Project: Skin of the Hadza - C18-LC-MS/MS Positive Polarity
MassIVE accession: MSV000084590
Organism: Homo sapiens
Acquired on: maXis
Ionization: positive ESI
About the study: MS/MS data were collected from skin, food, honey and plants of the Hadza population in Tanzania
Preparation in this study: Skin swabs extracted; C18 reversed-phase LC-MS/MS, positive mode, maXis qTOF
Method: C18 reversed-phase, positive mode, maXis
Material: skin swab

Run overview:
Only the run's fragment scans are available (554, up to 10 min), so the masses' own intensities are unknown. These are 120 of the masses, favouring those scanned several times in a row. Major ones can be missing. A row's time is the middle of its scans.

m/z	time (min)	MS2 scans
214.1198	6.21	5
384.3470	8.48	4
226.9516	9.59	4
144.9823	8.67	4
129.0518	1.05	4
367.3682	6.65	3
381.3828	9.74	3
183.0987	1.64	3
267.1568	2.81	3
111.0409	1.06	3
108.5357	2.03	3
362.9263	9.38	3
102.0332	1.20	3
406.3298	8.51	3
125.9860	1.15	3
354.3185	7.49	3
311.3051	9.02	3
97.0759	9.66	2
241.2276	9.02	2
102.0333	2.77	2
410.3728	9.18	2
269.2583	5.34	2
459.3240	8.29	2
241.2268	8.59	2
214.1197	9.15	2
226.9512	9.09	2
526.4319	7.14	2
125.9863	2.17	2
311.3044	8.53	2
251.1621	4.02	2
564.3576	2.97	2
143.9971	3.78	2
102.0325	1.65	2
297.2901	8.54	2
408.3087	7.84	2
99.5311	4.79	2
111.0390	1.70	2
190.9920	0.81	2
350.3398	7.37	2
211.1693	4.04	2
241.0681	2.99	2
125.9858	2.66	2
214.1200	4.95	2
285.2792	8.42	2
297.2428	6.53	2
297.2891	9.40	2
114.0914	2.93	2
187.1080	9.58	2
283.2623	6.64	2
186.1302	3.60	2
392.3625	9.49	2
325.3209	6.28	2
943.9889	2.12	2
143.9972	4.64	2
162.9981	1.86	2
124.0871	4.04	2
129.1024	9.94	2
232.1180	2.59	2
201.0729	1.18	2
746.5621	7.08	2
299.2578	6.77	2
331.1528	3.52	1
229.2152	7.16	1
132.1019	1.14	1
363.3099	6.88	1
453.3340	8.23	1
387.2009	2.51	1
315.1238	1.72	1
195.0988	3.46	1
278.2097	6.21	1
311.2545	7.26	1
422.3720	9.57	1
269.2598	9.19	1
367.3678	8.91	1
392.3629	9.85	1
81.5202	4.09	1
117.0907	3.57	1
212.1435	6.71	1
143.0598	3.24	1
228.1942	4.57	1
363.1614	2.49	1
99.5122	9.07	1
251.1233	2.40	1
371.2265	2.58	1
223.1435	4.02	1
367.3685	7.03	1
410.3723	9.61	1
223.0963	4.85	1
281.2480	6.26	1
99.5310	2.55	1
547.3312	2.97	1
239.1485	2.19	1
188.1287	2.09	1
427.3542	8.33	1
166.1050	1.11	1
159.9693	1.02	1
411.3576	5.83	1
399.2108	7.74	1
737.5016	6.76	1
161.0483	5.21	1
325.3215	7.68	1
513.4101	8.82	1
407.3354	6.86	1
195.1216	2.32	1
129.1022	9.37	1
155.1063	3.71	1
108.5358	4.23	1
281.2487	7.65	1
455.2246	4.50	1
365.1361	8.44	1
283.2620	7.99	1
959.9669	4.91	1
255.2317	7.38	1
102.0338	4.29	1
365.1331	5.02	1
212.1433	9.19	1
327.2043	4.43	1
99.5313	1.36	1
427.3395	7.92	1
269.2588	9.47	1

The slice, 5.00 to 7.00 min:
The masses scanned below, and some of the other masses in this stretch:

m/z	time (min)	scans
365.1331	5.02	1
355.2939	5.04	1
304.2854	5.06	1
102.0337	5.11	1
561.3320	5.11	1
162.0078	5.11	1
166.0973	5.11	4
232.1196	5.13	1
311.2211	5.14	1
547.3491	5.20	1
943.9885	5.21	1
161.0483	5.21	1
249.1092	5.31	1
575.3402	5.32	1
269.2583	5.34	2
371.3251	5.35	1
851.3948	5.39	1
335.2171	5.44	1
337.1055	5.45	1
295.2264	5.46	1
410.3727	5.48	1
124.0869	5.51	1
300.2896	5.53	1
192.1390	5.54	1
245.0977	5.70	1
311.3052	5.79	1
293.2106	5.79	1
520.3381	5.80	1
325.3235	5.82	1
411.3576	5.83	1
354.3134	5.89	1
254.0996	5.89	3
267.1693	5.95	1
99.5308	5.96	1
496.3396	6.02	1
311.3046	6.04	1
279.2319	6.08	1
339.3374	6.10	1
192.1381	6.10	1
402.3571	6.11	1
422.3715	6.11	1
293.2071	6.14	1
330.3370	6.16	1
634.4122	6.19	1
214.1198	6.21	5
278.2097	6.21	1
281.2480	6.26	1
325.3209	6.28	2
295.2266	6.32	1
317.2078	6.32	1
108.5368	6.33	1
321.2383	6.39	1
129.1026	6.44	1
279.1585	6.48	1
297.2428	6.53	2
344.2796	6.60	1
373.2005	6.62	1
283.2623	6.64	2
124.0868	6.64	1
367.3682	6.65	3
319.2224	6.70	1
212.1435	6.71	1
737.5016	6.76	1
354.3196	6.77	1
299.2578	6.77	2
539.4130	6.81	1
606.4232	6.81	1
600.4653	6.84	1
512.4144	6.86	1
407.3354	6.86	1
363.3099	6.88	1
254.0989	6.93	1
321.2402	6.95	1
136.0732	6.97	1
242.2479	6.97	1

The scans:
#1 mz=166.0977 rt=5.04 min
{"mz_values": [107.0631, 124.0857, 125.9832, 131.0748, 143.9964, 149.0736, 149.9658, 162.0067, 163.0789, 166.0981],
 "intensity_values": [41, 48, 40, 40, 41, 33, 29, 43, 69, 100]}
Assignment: Best ion formula, uncertain: C8H12N3O+. This scan alone may not settle the call. Some main peaks are unassigned, so the spectrum may be mixed.

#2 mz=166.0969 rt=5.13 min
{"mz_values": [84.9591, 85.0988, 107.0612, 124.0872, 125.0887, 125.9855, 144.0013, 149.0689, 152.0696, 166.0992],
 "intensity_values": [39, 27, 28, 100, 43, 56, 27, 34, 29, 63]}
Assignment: Best ion formula, uncertain: C8H12N3O+. This scan alone may not settle the call. Some main peaks are unassigned, so the spectrum may be mixed.

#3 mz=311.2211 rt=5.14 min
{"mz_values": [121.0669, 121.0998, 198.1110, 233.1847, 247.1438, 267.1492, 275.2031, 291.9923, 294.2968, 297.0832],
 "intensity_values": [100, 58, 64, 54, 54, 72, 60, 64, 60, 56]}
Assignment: Not annotated.

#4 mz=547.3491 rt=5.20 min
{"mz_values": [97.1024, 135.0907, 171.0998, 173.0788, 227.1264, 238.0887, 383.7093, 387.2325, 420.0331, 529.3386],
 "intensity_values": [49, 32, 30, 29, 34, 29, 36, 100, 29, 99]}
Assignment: Precursor loses H2O to 529.3386. Small ions: 97.1024 C7H13+. Formula candidates: C29H47N4O6+, score 0.09.

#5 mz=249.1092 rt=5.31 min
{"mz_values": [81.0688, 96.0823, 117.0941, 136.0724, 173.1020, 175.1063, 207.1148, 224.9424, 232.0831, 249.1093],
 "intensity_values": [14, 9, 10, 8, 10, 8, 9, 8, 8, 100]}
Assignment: Best ion formula, uncertain: C12H18NaO4+. Another ion of the same compound would help confirm this.

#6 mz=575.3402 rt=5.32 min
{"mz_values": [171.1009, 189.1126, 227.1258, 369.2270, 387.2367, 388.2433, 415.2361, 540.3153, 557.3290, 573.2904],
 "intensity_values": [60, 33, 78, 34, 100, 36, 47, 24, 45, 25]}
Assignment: Precursor loses H2O to 557.3290.

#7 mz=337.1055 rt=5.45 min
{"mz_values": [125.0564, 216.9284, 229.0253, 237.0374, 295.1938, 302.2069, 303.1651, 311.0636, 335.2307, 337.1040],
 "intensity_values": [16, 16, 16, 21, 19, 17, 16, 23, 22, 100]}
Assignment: No confident match or formula.

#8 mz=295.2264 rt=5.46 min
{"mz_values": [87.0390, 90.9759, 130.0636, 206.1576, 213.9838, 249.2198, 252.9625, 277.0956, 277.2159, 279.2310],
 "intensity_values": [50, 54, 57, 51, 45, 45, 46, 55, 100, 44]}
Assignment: Precursor loses H2O to 277.2159, CH2O2 to 249.2198.

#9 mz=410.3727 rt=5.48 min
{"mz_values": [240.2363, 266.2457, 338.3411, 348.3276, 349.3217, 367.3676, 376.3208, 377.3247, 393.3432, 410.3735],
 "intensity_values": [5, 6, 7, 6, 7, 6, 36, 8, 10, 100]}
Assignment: Precursor loses HNCO to 367.3676. Formula candidates: C24H48N3O2+, score 0.44.

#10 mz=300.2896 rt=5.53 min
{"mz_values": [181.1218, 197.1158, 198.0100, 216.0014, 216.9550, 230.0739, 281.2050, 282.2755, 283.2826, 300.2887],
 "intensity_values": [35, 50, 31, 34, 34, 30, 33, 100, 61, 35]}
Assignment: Best ion formula, uncertain: C18H38NO2+. Some main peaks are unassigned, so the spectrum may be mixed.

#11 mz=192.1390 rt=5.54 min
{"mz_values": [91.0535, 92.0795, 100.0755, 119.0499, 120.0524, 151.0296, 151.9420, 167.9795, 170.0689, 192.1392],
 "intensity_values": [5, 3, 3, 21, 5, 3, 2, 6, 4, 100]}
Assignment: Likely formula C12H17NO ([M+H]+, ion C12H18NO+). Estimated probability 0.96.
Assigned peaks:
91.0535 C7H7+
100.0755 C5H10NO+
119.0499 C8H7O+
192.1392 precursor
Possible structures for C12H17NO [M+H]+ (probability):
DEET, CCN(CC)C(=O)c1cccc(C)c1: 0.43
N,N-diethyl-2-methylbenzamide, CCN(CC)C(=O)c1ccccc1C: 0.04
not listed: 0.53

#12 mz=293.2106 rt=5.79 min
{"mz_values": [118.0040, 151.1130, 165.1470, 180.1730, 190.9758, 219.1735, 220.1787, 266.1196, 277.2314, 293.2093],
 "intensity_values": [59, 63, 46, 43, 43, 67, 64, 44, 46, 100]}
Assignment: No annotation.

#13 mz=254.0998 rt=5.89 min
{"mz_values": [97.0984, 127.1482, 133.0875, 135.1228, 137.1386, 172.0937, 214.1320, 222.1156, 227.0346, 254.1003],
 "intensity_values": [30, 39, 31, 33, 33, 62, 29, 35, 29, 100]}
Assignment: Unknown.

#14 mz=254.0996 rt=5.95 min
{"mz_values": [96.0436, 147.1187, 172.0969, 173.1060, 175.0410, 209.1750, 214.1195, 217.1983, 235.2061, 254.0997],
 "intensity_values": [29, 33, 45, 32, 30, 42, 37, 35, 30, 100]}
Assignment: Unassigned.

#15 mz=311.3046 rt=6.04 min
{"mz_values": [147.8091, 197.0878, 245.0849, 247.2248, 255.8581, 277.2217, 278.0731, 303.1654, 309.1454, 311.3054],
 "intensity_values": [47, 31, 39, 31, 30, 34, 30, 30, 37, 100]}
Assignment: Best ion formula, uncertain: C19H39N2O+. This scan alone may not settle the call. Some main peaks are unassigned, so the spectrum may be mixed.

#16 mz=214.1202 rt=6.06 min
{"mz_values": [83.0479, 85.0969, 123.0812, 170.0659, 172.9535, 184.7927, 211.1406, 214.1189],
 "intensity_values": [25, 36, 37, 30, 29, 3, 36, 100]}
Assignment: Ion formula C12H17NNaO+; adduct and structure open. Another ion of the same compound would help confirm this.

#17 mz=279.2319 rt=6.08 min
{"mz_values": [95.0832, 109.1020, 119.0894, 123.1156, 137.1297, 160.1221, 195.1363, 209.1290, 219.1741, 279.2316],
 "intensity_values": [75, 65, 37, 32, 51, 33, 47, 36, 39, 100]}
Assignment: Ion formula C18H31O2+; adduct and structure open. This scan alone may not settle the call. Some main peaks are unassigned, so the spectrum may be mixed.

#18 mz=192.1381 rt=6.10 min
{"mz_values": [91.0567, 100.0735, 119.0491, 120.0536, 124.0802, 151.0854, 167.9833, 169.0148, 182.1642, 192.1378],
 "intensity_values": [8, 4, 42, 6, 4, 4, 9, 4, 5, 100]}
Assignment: Ion formula C12H18NO+; adduct and structure open. Estimated probability 0.98. Class: Benzene and substituted derivatives.
Assigned peaks:
119.0491 C8H7O+
192.1378 precursor

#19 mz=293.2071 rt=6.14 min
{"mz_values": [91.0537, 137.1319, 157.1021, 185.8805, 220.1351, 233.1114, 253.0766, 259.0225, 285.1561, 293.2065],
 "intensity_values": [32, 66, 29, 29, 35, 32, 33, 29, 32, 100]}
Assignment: Not annotated.

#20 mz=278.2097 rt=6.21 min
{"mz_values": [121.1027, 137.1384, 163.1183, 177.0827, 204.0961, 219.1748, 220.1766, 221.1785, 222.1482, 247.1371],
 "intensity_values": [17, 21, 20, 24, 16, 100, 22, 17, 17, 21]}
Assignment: Best ion formula, uncertain: C17H28NO2+. This scan alone may not settle the call.

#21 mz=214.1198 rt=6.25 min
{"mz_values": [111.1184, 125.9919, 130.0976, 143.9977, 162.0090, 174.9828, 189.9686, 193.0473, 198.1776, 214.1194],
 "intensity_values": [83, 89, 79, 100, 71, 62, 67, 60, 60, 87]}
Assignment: Best ion formula, uncertain: C12H17NNaO+. Another ion of the same compound would help confirm this.

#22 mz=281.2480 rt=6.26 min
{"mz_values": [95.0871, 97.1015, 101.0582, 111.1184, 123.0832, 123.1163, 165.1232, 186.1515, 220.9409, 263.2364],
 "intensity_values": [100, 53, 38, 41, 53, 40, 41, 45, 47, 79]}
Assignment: Ion formula C18H33O2+; adduct and structure open. Some main peaks are unassigned, so the spectrum may be mixed.

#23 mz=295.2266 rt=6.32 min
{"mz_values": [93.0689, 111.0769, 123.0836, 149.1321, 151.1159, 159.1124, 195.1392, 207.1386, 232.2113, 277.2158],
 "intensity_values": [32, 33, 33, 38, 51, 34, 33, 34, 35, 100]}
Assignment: Best ion formula, uncertain: C18H31O3+. Some main peaks are unassigned, so the spectrum may be mixed.

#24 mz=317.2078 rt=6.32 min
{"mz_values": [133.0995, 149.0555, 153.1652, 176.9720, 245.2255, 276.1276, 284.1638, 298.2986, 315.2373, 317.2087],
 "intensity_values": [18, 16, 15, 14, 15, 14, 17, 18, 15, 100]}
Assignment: Best ion formula, uncertain: C18H30NaO3+. Another ion of the same compound would help confirm this. Some main peaks are unassigned, so the spectrum may be mixed.

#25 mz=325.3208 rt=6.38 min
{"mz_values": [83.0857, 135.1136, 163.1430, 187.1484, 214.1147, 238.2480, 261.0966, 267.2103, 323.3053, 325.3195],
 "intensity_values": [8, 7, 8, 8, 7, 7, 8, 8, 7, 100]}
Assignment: Small ions: 83.0857 C6H11+.

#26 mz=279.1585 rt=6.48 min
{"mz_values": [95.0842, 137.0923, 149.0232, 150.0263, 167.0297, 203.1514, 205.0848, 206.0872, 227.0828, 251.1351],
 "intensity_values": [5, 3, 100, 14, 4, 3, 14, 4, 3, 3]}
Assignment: Likely formula C16H22O4 ([M+H]+, ion C16H23O4+). Estimated probability 0.93. Class: Benzene and substituted derivatives. This scan alone may not settle the call.
Assigned peaks:
149.0232 C8H5O3+
205.0848 C12H13O3+

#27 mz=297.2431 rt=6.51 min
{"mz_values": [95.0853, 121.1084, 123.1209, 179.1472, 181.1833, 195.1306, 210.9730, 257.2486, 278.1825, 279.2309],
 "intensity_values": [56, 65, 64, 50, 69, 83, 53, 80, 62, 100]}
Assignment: Ion formula C18H33O3+; adduct and structure open. Some main peaks are unassigned, so the spectrum may be mixed.

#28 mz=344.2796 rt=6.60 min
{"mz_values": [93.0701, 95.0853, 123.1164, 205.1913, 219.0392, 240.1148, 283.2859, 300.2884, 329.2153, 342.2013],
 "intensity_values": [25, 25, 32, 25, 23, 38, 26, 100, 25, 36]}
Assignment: Best ion formula, uncertain: C19H38NO4+. Some main peaks are unassigned, so the spectrum may be mixed.

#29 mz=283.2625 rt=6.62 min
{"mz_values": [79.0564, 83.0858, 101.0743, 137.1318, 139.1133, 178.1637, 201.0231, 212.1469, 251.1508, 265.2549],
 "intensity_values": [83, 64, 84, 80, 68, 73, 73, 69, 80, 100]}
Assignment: Ion formula C18H35O2+; adduct and structure open. This scan alone may not settle the call. Some main peaks are unassigned, so the spectrum may be mixed.

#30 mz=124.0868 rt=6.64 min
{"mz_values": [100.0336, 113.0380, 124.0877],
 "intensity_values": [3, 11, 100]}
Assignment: Best ion formula, uncertain: C6H10N3+. This scan alone may not settle the call.

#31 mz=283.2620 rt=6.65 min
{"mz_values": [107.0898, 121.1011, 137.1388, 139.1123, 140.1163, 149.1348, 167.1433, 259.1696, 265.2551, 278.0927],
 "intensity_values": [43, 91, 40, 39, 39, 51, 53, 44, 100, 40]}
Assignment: Best ion formula, uncertain: C18H35O2+. Some main peaks are unassigned, so the spectrum may be mixed.

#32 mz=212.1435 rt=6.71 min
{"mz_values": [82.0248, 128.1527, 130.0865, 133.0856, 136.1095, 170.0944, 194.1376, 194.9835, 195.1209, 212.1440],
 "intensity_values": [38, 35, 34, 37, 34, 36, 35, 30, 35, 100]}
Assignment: Ion formula C15H18N+; adduct and structure open. This scan alone may not settle the call. Some main peaks are unassigned, so the spectrum may be mixed.

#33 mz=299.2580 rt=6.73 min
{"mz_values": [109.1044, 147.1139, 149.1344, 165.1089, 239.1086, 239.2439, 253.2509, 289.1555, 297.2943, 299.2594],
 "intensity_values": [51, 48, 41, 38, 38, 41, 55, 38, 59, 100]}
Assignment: Best ion formula, uncertain: C18H35O3+. Some main peaks are unassigned, so the spectrum may be mixed.

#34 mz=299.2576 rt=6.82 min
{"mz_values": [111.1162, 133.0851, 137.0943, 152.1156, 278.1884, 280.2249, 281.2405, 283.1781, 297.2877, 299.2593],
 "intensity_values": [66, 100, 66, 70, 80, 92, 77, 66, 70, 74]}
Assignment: Ion formula C18H35O3+; adduct and structure open. This scan alone may not settle the call. Some main peaks are unassigned, so the spectrum may be mixed.

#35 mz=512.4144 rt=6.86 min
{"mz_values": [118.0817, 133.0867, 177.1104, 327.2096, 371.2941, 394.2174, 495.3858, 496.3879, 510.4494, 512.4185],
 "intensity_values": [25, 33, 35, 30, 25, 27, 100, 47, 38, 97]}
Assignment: Precursor loses NH3 to 495.3858.

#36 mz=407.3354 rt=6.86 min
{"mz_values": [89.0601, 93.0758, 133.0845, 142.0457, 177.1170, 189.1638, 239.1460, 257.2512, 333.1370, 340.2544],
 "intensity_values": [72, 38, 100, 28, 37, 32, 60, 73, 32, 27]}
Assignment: Small ions: 89.0601 C4H9O2+.

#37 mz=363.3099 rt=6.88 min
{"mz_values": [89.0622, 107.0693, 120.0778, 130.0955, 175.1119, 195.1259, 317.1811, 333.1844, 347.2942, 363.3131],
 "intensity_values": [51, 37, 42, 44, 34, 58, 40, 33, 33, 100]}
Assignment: Best ion formula, uncertain: C20H43O5+. This scan alone may not settle the call. Some main peaks are unassigned, so the spectrum may be mixed.

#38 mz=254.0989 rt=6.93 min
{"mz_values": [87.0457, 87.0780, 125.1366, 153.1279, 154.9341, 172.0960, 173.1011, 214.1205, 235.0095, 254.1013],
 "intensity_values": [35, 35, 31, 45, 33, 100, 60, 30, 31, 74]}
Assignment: Small ions: 87.0457 C4H7O2+.

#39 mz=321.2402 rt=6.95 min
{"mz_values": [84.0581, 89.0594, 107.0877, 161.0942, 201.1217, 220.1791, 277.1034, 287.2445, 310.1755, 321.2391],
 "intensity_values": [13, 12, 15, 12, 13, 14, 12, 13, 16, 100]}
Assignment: Best ion formula, uncertain: C18H34NaO3+. Another ion of the same compound would help confirm this.

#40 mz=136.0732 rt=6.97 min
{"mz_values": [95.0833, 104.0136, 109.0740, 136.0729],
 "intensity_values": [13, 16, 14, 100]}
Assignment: Best ion formula, uncertain: C6H11NNaO+. This scan alone may not settle the call.

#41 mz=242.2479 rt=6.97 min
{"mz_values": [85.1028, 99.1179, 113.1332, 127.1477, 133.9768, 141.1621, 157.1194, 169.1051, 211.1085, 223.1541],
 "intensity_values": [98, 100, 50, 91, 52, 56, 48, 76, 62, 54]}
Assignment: Best ion formula, uncertain: C15H32NO+. Some main peaks are unassigned, so the spectrum may be mixed.

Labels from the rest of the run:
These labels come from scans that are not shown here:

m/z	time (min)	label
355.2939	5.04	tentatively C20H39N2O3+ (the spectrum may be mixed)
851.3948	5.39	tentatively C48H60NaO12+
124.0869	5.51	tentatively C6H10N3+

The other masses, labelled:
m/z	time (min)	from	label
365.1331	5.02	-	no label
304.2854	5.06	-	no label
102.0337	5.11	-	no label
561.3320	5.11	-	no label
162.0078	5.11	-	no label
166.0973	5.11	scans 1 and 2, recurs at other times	tentatively C8H12N3O+ (the spectrum may be mixed) (perhaps background, or a peak's tail)
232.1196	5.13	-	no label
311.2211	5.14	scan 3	no label
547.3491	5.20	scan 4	no label
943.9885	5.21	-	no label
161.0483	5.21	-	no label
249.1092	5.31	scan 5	tentatively C12H18NaO4+
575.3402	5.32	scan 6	no label
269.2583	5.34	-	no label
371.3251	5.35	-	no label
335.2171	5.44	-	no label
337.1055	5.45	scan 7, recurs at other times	no label (perhaps background, or a peak's tail)
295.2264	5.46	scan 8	no label
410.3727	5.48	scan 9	no label
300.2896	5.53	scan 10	tentatively C18H38NO2+ (the spectrum may be mixed)
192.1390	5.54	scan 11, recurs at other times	probably C12H17NO [M+H]+ (perhaps background, or a peak's tail)
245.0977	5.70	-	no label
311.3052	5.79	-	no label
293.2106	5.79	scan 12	no label
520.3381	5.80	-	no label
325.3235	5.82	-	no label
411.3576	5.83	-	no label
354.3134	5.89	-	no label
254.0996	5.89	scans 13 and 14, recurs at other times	no label (perhaps background, or a peak's tail)
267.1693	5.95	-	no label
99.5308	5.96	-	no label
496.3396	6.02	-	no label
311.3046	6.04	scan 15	tentatively C19H39N2O+ (the spectrum may be mixed)
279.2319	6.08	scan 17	probably C18H31O2+ (the spectrum may be mixed)
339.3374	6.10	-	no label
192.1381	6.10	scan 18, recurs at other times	C12H18NO+ (perhaps background, or a peak's tail)
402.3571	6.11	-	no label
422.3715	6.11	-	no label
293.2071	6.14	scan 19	no label
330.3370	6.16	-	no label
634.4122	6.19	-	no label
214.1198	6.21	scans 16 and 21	probably C12H17NNaO+
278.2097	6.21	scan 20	tentatively C17H28NO2+
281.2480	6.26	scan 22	probably C18H33O2+ (the spectrum may be mixed)
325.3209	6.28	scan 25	no label
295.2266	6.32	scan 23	tentatively C18H31O3+ (the spectrum may be mixed)
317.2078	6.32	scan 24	tentatively C18H30NaO3+ (the spectrum may be mixed)
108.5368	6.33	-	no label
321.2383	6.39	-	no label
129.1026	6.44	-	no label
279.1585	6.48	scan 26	probably C16H22O4 [M+H]+
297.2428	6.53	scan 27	probably C18H33O3+ (the spectrum may be mixed)
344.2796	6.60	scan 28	tentatively C19H38NO4+ (the spectrum may be mixed)
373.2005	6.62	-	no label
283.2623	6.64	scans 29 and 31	probably C18H35O2+ (the spectrum may be mixed)
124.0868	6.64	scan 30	tentatively C6H10N3+
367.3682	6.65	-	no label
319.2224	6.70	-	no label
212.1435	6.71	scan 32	probably C15H18N+ (the spectrum may be mixed)
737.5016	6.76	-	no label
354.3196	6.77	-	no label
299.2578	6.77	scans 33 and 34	tentatively C18H35O3+ (the spectrum may be mixed)
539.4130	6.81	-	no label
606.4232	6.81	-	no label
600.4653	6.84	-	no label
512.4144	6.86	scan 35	no label
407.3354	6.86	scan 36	no label
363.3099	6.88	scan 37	tentatively C20H43O5+ (the spectrum may be mixed)
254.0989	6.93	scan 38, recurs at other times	no label (perhaps background, or a peak's tail)
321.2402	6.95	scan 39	tentatively C18H34NaO3+
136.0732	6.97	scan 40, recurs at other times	tentatively C6H11NNaO+ (perhaps background, or a peak's tail)
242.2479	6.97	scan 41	tentatively C15H32NO+ (the spectrum may be mixed)